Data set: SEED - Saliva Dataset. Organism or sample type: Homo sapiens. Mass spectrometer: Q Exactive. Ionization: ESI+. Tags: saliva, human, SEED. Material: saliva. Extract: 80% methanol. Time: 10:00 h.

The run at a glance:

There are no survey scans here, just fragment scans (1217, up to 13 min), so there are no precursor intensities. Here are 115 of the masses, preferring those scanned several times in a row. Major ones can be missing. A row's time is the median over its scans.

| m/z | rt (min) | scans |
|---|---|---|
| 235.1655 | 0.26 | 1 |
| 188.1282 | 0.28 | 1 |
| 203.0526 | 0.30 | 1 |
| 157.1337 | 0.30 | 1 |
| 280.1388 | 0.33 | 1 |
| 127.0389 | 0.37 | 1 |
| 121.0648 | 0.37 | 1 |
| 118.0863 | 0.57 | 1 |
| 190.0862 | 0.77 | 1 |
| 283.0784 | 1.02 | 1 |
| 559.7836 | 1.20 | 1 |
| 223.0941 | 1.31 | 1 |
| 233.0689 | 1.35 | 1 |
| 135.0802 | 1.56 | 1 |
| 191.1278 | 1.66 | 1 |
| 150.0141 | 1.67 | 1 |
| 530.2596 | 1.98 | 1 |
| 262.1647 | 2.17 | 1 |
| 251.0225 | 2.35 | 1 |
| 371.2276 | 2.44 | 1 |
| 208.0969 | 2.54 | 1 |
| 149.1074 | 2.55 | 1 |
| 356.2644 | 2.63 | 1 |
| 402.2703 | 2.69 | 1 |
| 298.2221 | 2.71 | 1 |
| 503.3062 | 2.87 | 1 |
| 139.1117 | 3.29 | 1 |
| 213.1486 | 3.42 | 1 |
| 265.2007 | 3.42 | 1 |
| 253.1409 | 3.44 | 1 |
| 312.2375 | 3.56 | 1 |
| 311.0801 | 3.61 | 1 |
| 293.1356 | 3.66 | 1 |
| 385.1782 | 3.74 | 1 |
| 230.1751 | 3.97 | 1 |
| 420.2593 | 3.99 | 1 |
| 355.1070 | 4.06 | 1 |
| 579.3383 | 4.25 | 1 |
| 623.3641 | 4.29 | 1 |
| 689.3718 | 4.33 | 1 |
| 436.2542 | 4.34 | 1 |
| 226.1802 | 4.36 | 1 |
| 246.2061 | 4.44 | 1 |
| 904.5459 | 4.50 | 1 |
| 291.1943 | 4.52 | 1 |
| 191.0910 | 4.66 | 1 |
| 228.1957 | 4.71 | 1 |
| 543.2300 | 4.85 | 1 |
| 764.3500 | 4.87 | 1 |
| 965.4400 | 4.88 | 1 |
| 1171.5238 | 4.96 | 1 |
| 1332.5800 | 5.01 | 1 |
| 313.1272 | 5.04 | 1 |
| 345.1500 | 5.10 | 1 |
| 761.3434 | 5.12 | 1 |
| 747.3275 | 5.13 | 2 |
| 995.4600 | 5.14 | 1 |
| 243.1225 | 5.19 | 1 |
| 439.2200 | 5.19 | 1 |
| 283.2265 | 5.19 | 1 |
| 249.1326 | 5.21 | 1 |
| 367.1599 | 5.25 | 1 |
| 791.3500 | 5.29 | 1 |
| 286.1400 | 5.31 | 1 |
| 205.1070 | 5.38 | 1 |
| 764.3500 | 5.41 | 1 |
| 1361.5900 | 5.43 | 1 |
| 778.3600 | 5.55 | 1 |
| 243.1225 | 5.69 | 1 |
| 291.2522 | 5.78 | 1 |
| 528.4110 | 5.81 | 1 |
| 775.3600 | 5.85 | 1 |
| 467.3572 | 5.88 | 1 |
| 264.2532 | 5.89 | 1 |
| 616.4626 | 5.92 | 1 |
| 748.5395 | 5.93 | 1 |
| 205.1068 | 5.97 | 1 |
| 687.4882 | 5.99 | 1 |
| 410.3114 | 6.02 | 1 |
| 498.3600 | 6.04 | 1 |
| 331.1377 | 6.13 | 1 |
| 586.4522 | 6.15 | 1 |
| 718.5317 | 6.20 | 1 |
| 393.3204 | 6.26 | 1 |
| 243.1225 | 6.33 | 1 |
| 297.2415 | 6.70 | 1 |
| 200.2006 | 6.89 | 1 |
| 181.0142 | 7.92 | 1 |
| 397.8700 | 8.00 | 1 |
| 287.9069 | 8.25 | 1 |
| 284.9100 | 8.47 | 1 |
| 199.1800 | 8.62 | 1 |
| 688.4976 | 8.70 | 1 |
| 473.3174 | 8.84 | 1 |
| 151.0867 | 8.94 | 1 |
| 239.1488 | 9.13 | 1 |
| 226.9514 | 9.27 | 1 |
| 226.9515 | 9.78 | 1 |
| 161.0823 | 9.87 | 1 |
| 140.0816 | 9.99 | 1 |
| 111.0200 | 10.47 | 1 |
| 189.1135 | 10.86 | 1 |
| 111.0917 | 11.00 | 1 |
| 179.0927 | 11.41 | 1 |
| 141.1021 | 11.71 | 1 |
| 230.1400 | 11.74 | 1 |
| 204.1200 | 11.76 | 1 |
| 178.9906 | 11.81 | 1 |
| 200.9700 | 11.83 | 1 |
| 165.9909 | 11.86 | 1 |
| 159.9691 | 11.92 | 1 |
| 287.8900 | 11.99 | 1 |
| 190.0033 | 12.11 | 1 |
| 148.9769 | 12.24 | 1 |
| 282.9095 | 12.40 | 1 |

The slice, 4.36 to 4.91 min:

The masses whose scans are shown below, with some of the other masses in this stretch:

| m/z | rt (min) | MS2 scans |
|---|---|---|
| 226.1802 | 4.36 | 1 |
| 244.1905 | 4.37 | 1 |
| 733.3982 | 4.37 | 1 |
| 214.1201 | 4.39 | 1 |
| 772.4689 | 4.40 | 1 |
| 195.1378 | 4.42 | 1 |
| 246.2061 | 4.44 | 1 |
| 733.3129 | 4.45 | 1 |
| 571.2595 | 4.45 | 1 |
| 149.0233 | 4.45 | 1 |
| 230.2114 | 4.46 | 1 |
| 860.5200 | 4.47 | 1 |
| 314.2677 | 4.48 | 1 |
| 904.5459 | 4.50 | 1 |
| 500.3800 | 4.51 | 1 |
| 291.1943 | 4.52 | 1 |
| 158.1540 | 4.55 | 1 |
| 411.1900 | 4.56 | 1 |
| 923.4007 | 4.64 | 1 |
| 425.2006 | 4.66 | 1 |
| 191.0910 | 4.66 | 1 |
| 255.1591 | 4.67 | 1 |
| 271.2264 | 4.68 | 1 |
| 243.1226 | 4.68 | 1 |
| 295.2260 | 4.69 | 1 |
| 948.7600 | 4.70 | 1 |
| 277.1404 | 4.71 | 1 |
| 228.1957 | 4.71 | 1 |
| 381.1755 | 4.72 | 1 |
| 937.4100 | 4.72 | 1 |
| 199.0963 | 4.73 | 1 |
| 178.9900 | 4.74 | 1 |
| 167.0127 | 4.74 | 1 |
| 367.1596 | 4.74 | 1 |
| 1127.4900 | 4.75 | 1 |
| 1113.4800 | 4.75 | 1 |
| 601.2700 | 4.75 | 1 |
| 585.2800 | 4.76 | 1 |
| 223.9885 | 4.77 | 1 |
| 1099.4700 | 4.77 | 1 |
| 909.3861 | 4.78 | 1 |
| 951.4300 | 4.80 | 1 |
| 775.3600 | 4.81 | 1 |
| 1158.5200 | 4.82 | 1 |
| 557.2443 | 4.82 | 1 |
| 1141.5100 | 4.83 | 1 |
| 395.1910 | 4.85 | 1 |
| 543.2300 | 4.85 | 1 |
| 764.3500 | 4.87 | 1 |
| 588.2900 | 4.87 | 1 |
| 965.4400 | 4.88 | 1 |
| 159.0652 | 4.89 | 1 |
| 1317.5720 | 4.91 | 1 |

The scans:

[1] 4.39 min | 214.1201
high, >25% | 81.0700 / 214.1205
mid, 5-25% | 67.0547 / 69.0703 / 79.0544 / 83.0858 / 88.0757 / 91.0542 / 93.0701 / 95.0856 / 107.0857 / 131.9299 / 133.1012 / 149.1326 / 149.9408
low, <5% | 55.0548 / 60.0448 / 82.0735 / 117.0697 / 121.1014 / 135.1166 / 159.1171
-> Ion C12H17NNaO+, likely [M+Na]+ of C12H17NO; structure open. This ion alone may not settle the call. Confidence 0.87.
Peaks:
  m/z 214.1205 C12H17NNaO+ (precursor)
  m/z 159.1171 C12H15+
  m/z 149.1326 C11H17+
  m/z 135.1166 C10H15+
  m/z 133.1012 C10H13+
  m/z 121.1014 C9H13+
  m/z 117.0697 C9H9+
  m/z 107.0857 C8H11+
  m/z 95.0856 C7H11+
  m/z 93.0701 C7H9+
  m/z 91.0542 C7H7+
  m/z 88.0757 C4H10NO+
  m/z 83.0858 C6H11+
  m/z 81.0700 C6H9+
  m/z 79.0544 C6H7+
  m/z 69.0703 C5H9+
  m/z 67.0547 C5H7+
  m/z 60.0448 C2H6NO+
  m/z 55.0548 C4H7+

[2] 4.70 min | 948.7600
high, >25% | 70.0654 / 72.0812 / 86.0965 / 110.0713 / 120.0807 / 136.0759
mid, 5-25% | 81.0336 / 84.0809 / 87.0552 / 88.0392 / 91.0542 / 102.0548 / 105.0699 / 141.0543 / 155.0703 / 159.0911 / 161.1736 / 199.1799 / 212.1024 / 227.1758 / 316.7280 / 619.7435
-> Fragments with one fitting formula: 155.0703 C8H11O3+, 141.0543 C7H9O3+, 136.0759 C8H10NO+, 120.0807 C8H10N+, 110.0713 C5H8N3+, 105.0699 C8H9+, 102.0548 C4H8NO2+, 91.0542 C7H7+, 88.0392 C3H6NO2+, 87.0552 C3H7N2O+, 86.0965 C5H12N+, 84.0809 C5H10N+, 81.0336 C5H5O+, 72.0812 C4H10N+, 70.0654 C4H8N+. Possible markers: 136.0759 (tyrosine immonium), 120.0807 (phenylalanine immonium), 110.0713 (histidine immonium). No formula scored well. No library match.

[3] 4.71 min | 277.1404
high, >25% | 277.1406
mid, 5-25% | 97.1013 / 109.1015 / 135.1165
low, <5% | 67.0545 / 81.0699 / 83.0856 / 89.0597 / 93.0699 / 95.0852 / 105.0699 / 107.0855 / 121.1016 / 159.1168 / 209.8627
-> Ion C14H22NaO4+, likely [M+Na]+ of C14H22O4; structure open. This scan alone may not settle the call. Confidence 0.74.
Peaks:
  m/z 277.1406 C14H22NaO4+ (precursor)
  m/z 159.1168 C12H15+
  m/z 135.1165 C10H15+
  m/z 121.1016 C9H13+
  m/z 109.1015 C8H13+
  m/z 107.0855 C8H11+
  m/z 105.0699 C8H9+
  m/z 97.1013 C7H13+
  m/z 95.0852 C7H11+
  m/z 93.0699 C7H9+
  m/z 83.0856 C6H11+
  m/z 81.0699 C6H9+
  m/z 67.0545 C5H7+

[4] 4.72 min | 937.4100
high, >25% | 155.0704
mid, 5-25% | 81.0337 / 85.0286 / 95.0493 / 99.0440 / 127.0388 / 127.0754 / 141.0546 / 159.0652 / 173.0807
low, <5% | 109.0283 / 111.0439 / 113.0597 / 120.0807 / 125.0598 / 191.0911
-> Fragments with one fitting formula: 159.0652 C7H11O4+, 155.0704 C8H11O3+, 141.0546 C7H9O3+, 127.0754 C7H11O2+, 127.0388 C6H7O3+, 99.0440 C5H7O2+, 95.0493 C6H7O+, 85.0286 C4H5O2+, 81.0337 C5H5O+. No formula scored well. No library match.

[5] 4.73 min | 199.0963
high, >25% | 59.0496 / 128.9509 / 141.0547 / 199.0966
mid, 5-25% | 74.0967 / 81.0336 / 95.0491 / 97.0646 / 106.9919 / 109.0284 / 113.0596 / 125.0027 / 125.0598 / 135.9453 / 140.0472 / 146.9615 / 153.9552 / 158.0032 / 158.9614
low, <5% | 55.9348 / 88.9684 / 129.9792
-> Ion C10H15O4+, likely [M+H]+ of C10H14O4; structure open. This scan alone may not settle the call. Confidence 0.74.
Peaks:
  m/z 199.0966 C10H15O4+ (precursor)
  m/z 141.0547 C7H9O3+
  m/z 140.0472 C7H8O3+•
  m/z 125.0598 C7H9O2+
  m/z 113.0596 C6H9O2+
  m/z 109.0284 C6H5O2+
  m/z 97.0646 C6H9O+
  m/z 95.0491 C6H7O+
  m/z 81.0336 C5H5O+
  m/z 59.0496 C3H7O+

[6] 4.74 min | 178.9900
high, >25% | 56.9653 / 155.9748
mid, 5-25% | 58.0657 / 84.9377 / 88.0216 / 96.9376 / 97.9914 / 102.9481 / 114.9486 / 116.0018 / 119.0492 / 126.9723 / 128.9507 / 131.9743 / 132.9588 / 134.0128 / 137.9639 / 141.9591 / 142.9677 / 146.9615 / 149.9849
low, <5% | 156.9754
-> Reads as inorganic or metal-containing ion. Confidence 0.80.

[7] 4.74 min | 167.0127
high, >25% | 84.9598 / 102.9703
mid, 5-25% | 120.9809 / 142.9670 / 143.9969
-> Reads as calcium adduct ion (CaC5H7N2O2+). Confidence 0.86.

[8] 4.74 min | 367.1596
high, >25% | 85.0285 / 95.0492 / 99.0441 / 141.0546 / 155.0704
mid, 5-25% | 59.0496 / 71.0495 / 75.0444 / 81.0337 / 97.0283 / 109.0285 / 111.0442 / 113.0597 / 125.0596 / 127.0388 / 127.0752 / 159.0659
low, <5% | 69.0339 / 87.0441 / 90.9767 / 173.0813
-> Tentative composition C15H27O10+. Confidence 0.88.
Peaks:
  m/z 173.0813 C8H13O4+
  m/z 159.0659 C7H11O4+
  m/z 155.0704 C8H11O3+
  m/z 141.0546 C7H9O3+
  m/z 127.0752 C7H11O2+
  m/z 127.0388 C6H7O3+
  m/z 125.0596 C7H9O2+
  m/z 113.0597 C6H9O2+
  m/z 111.0442 C6H7O2+
  m/z 109.0285 C6H5O2+
  m/z 99.0441 C5H7O2+
  m/z 97.0283 C5H5O2+
  m/z 95.0492 C6H7O+
  m/z 85.0285 C4H5O2+
  m/z 81.0337 C5H5O+
  m/z 75.0444 C3H7O2+
  m/z 71.0495 C4H7O+
  m/z 59.0496 C3H7O+

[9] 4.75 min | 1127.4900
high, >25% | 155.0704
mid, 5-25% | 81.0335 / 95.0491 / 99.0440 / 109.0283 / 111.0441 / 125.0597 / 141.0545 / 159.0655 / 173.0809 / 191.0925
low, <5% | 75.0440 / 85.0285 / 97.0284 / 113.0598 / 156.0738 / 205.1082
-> Tentatively Demethyl chromomycin A4, COC(C(=O)C(O)C(C)O)C1Cc2cc3cc(OC4CC(OC5CC(O)C(OC)C(C)O5)C(OC(C)=O)C(C)O4)c(C)c(O)c3c(O)c2C(=O)C1OC1CC(OC2CC(OC3CC(C)(O)C(O)C(C)O3)C(O)C(C)O2)C(O)CO1 or a related isomer (C54H78O25, [M+H]+). Confidence 0.51.
Peaks:
  m/z 191.0925 C8H15O5+
  m/z 173.0809 C8H13O4+
  m/z 159.0655 C7H11O4+
  m/z 155.0704 C8H11O3+
  m/z 141.0545 C7H9O3+
  m/z 125.0597 C7H9O2+
  m/z 111.0441 C6H7O2+
  m/z 109.0283 C6H5O2+
  m/z 99.0440 C5H7O2+
  m/z 95.0491 C6H7O+
  m/z 81.0335 C5H5O+

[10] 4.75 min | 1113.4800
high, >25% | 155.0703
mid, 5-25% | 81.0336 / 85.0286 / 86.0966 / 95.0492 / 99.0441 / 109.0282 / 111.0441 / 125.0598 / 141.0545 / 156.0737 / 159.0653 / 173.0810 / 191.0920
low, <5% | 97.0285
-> Tentative composition C46H81O30+. This ion alone may not settle the call. Confidence 0.88.
Peaks:
  m/z 191.0920 C8H15O5+
  m/z 173.0810 C8H13O4+
  m/z 159.0653 C7H11O4+
  m/z 155.0703 C8H11O3+
  m/z 141.0545 C7H9O3+
  m/z 125.0598 C7H9O2+
  m/z 111.0441 C6H7O2+
  m/z 109.0282 C6H5O2+
  m/z 99.0441 C5H7O2+
  m/z 95.0492 C6H7O+
  m/z 85.0286 C4H5O2+
  m/z 81.0336 C5H5O+

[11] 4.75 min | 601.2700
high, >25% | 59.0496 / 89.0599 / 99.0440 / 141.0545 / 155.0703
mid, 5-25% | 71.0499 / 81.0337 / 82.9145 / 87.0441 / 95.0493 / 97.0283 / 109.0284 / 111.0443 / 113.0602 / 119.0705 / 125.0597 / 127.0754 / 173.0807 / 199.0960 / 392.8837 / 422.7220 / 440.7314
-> Tentative composition C25H45O16+. Confidence 0.64.
Peaks:
  m/z 199.0960 C10H15O4+
  m/z 173.0807 C8H13O4+
  m/z 155.0703 C8H11O3+
  m/z 141.0545 C7H9O3+
  m/z 127.0754 C7H11O2+
  m/z 125.0597 C7H9O2+
  m/z 119.0705 C5H11O3+
  m/z 113.0602 C6H9O2+
  m/z 111.0443 C6H7O2+
  m/z 109.0284 C6H5O2+
  m/z 99.0440 C5H7O2+
  m/z 97.0283 C5H5O2+
  m/z 95.0493 C6H7O+
  m/z 89.0599 C4H9O2+
  m/z 87.0441 C4H7O2+
  m/z 81.0337 C5H5O+
  m/z 71.0499 C4H7O+
  m/z 59.0496 C3H7O+

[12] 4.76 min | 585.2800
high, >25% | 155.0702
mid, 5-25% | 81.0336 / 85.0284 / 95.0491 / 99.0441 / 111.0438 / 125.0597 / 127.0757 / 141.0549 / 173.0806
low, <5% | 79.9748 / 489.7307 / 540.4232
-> Fragments with one fitting formula: 155.0702 C8H11O3+, 141.0549 C7H9O3+, 127.0757 C7H11O2+, 125.0597 C7H9O2+, 111.0438 C6H7O2+, 99.0441 C5H7O2+, 95.0491 C6H7O+, 85.0284 C4H5O2+, 81.0336 C5H5O+. Ranked ion formulas (unconfirmed): C31H41N2O9+ 0.22. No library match.

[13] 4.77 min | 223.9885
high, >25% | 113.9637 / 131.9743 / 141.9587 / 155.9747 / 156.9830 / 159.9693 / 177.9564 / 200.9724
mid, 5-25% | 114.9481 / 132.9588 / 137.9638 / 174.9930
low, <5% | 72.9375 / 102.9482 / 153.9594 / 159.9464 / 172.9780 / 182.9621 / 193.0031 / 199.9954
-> Reads as inorganic or metal-containing ion. Confidence 0.80.

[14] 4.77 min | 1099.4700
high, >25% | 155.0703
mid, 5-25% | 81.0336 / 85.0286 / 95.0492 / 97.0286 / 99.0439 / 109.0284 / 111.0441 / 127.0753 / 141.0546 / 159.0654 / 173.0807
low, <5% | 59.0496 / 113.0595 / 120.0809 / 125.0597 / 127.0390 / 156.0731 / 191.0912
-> Fragments with one fitting formula: 159.0654 C7H11O4+, 155.0703 C8H11O3+, 141.0546 C7H9O3+, 127.0753 C7H11O2+, 111.0441 C6H7O2+, 109.0284 C6H5O2+, 99.0439 C5H7O2+, 97.0286 C5H5O2+, 95.0492 C6H7O+, 85.0286 C4H5O2+, 81.0336 C5H5O+. No formula scored well. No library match.

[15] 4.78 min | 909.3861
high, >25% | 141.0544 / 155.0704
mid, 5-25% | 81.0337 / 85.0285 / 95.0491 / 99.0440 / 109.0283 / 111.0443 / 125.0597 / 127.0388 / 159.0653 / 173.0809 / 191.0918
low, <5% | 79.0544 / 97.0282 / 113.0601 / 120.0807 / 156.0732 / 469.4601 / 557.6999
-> Fragments with one fitting formula: 173.0809 C8H13O4+, 159.0653 C7H11O4+, 155.0704 C8H11O3+, 141.0544 C7H9O3+, 127.0388 C6H7O3+, 125.0597 C7H9O2+, 111.0443 C6H7O2+, 109.0283 C6H5O2+, 99.0440 C5H7O2+, 95.0491 C6H7O+, 85.0285 C4H5O2+, 81.0337 C5H5O+. No formula scored well. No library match.

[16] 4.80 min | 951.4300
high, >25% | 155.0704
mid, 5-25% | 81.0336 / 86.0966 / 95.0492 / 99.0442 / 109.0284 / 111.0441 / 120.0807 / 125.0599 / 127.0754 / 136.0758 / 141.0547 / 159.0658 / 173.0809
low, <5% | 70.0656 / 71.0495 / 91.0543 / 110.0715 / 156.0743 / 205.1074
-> Fragments with one fitting formula: 173.0809 C8H13O4+, 155.0704 C8H11O3+, 141.0547 C7H9O3+, 136.0758 C8H10NO+, 127.0754 C7H11O2+, 125.0599 C7H9O2+, 120.0807 C8H10N+, 111.0441 C6H7O2+, 109.0284 C6H5O2+, 99.0442 C5H7O2+, 95.0492 C6H7O+, 86.0966 C5H12N+, 81.0336 C5H5O+. Possible markers: 86.0966 (leucine or isoleucine immonium). No formula scored well. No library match.

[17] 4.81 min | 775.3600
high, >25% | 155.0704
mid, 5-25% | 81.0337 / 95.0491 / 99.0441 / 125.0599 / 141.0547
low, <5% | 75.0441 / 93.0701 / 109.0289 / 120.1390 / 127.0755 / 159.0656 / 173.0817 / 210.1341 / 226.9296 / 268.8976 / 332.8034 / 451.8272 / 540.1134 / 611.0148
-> Fragments with one fitting formula: 155.0704 C8H11O3+, 141.0547 C7H9O3+, 125.0599 C7H9O2+, 99.0441 C5H7O2+, 95.0491 C6H7O+, 81.0337 C5H5O+. No formula scored well. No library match.

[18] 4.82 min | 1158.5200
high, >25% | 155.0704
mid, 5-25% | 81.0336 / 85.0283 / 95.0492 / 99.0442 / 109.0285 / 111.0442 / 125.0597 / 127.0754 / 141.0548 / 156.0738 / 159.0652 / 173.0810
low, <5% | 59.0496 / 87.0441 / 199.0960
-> Fragments with one fitting formula: 173.0810 C8H13O4+, 159.0652 C7H11O4+, 155.0704 C8H11O3+, 141.0548 C7H9O3+, 127.0754 C7H11O2+, 125.0597 C7H9O2+, 111.0442 C6H7O2+, 109.0285 C6H5O2+, 99.0442 C5H7O2+, 95.0492 C6H7O+, 85.0283 C4H5O2+, 81.0336 C5H5O+. No formula scored well. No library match.

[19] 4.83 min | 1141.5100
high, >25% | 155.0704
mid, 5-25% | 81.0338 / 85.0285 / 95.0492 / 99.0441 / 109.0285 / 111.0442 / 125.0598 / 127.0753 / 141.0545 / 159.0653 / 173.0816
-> Tentative composition C48H85O30+. This ion alone may not settle the call. Confidence 0.78.
Peaks:
  m/z 173.0816 C8H13O4+
  m/z 159.0653 C7H11O4+
  m/z 155.0704 C8H11O3+
  m/z 141.0545 C7H9O3+
  m/z 127.0753 C7H11O2+
  m/z 125.0598 C7H9O2+
  m/z 111.0442 C6H7O2+
  m/z 109.0285 C6H5O2+
  m/z 99.0441 C5H7O2+
  m/z 95.0492 C6H7O+
  m/z 85.0285 C4H5O2+
  m/z 81.0338 C5H5O+

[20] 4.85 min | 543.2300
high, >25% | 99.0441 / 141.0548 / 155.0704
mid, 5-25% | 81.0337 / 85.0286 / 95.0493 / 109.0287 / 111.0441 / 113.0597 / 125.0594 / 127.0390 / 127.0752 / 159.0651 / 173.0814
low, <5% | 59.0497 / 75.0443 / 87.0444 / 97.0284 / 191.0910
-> Fragments with one fitting formula: 159.0651 C7H11O4+, 155.0704 C8H11O3+, 141.0548 C7H9O3+, 127.0752 C7H11O2+, 127.0390 C6H7O3+, 125.0594 C7H9O2+, 113.0597 C6H9O2+, 111.0441 C6H7O2+, 109.0287 C6H5O2+, 99.0441 C5H7O2+, 95.0493 C6H7O+, 85.0286 C4H5O2+, 81.0337 C5H5O+. Ranked ion formulas (unconfirmed): C23H35N4O11+ 0.12. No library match.

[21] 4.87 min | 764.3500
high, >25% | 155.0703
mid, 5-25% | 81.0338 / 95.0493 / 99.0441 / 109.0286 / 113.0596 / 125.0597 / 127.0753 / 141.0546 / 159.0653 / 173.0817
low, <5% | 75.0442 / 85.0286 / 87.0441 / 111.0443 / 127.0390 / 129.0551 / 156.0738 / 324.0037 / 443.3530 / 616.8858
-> Fragments with one fitting formula: 159.0653 C7H11O4+, 155.0703 C8H11O3+, 141.0546 C7H9O3+, 127.0753 C7H11O2+, 125.0597 C7H9O2+, 113.0596 C6H9O2+, 109.0286 C6H5O2+, 99.0441 C5H7O2+, 95.0493 C6H7O+, 81.0338 C5H5O+. No formula scored well. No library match.

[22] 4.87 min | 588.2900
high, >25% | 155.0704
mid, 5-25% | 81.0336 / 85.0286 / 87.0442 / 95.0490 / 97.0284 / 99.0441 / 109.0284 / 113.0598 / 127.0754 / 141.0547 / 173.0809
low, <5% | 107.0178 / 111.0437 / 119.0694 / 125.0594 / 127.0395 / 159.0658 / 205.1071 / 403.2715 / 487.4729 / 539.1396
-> Fragments with one fitting formula: 173.0809 C8H13O4+, 155.0704 C8H11O3+, 141.0547 C7H9O3+, 127.0754 C7H11O2+, 113.0598 C6H9O2+, 109.0284 C6H5O2+, 99.0441 C5H7O2+, 97.0284 C5H5O2+, 95.0490 C6H7O+, 87.0442 C4H7O2+, 85.0286 C4H5O2+, 81.0336 C5H5O+. No formula scored well. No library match.

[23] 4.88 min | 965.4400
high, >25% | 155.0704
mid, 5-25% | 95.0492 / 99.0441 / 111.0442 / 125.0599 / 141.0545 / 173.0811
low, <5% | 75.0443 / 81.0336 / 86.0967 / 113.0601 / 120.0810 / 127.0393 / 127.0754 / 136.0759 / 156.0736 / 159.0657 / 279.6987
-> Fragments with one fitting formula: 173.0811 C8H13O4+, 155.0704 C8H11O3+, 141.0545 C7H9O3+, 125.0599 C7H9O2+, 111.0442 C6H7O2+, 99.0441 C5H7O2+, 95.0492 C6H7O+. No formula scored well. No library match.

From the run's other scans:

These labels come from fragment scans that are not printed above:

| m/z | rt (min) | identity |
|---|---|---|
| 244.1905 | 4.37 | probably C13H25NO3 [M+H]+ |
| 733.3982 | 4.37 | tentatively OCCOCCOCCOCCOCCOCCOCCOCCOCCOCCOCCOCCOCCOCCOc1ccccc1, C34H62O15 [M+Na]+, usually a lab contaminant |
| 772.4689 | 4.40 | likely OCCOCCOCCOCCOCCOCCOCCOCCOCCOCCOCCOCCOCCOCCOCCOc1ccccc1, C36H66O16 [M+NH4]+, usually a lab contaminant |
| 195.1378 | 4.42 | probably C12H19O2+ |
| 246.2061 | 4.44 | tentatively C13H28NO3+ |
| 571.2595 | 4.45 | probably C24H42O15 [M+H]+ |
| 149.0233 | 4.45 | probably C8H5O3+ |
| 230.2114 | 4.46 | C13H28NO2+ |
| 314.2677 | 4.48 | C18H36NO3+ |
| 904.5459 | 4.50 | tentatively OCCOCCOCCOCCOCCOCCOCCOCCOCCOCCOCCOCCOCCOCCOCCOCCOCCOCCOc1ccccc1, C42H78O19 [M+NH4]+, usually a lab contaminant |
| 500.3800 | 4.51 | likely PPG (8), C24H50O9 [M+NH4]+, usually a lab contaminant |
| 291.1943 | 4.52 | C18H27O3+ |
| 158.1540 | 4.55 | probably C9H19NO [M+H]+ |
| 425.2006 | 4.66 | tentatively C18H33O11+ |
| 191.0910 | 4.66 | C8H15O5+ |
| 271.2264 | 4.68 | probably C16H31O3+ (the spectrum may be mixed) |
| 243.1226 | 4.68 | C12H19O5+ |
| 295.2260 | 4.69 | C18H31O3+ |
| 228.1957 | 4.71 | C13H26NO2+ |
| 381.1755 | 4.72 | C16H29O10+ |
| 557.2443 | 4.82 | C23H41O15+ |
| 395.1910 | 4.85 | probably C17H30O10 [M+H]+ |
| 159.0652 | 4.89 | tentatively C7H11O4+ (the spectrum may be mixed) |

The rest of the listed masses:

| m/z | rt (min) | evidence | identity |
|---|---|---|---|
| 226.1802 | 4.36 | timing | probably [M+H-H2O]+ of the molecule that gives 244.1905 (C13H25NO3) |
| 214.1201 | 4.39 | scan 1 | probably C12H17NO [M+Na]+ |
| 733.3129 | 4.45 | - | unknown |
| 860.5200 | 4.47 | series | likely an ethoxylated polymer, one of a series 44.026 Da apart in neutral mass |
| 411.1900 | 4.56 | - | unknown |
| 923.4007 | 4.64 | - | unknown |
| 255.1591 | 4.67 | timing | probably [M+H]+ of the molecule that gives 277.1404 (C14H22O4) |
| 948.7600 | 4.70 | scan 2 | unknown |
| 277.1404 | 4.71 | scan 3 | probably C14H22O4 [M+Na]+ |
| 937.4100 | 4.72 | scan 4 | unknown |
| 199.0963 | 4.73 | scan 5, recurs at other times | probably C10H14O4 [M+H]+ (perhaps background, or a peak's tail) |
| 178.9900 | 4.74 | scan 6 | probably an inorganic or metal-containing ion |
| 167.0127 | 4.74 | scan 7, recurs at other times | probably a calcium adduct ion (perhaps background, or a peak's tail) |
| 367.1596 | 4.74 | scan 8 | tentatively C15H27O10+ |
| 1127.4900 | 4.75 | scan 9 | tentatively Demethyl chromomycin A4 or an isomer, C54H78O25 [M+H]+ |
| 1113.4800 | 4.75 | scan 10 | tentatively C46H81O30+ |
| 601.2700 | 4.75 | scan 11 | tentatively C25H45O16+ |
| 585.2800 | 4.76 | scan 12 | unknown |
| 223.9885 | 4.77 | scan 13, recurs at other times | probably an inorganic or metal-containing ion (perhaps background, or a peak's tail) |
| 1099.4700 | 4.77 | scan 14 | unknown |
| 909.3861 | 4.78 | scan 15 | unknown |
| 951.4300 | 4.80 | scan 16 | unknown |
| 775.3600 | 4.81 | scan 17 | unknown |
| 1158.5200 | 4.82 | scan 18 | unknown |
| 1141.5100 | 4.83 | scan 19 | tentatively C48H85O30+ |
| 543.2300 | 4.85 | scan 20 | unknown |
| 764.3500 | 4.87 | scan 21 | unknown |
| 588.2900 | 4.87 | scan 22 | unknown |
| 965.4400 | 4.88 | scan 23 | unknown |
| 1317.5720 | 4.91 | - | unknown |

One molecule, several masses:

- At 4.37 min, 2 masses probably come from one molecule, C13H25NO3: 244.1905 [M+H]+ and 226.1802 [M+H-H2O]+.
- At 4.71 min, 2 masses probably come from one molecule, C14H22O4: 277.1404 [M+Na]+ and 255.1591 [M+H]+.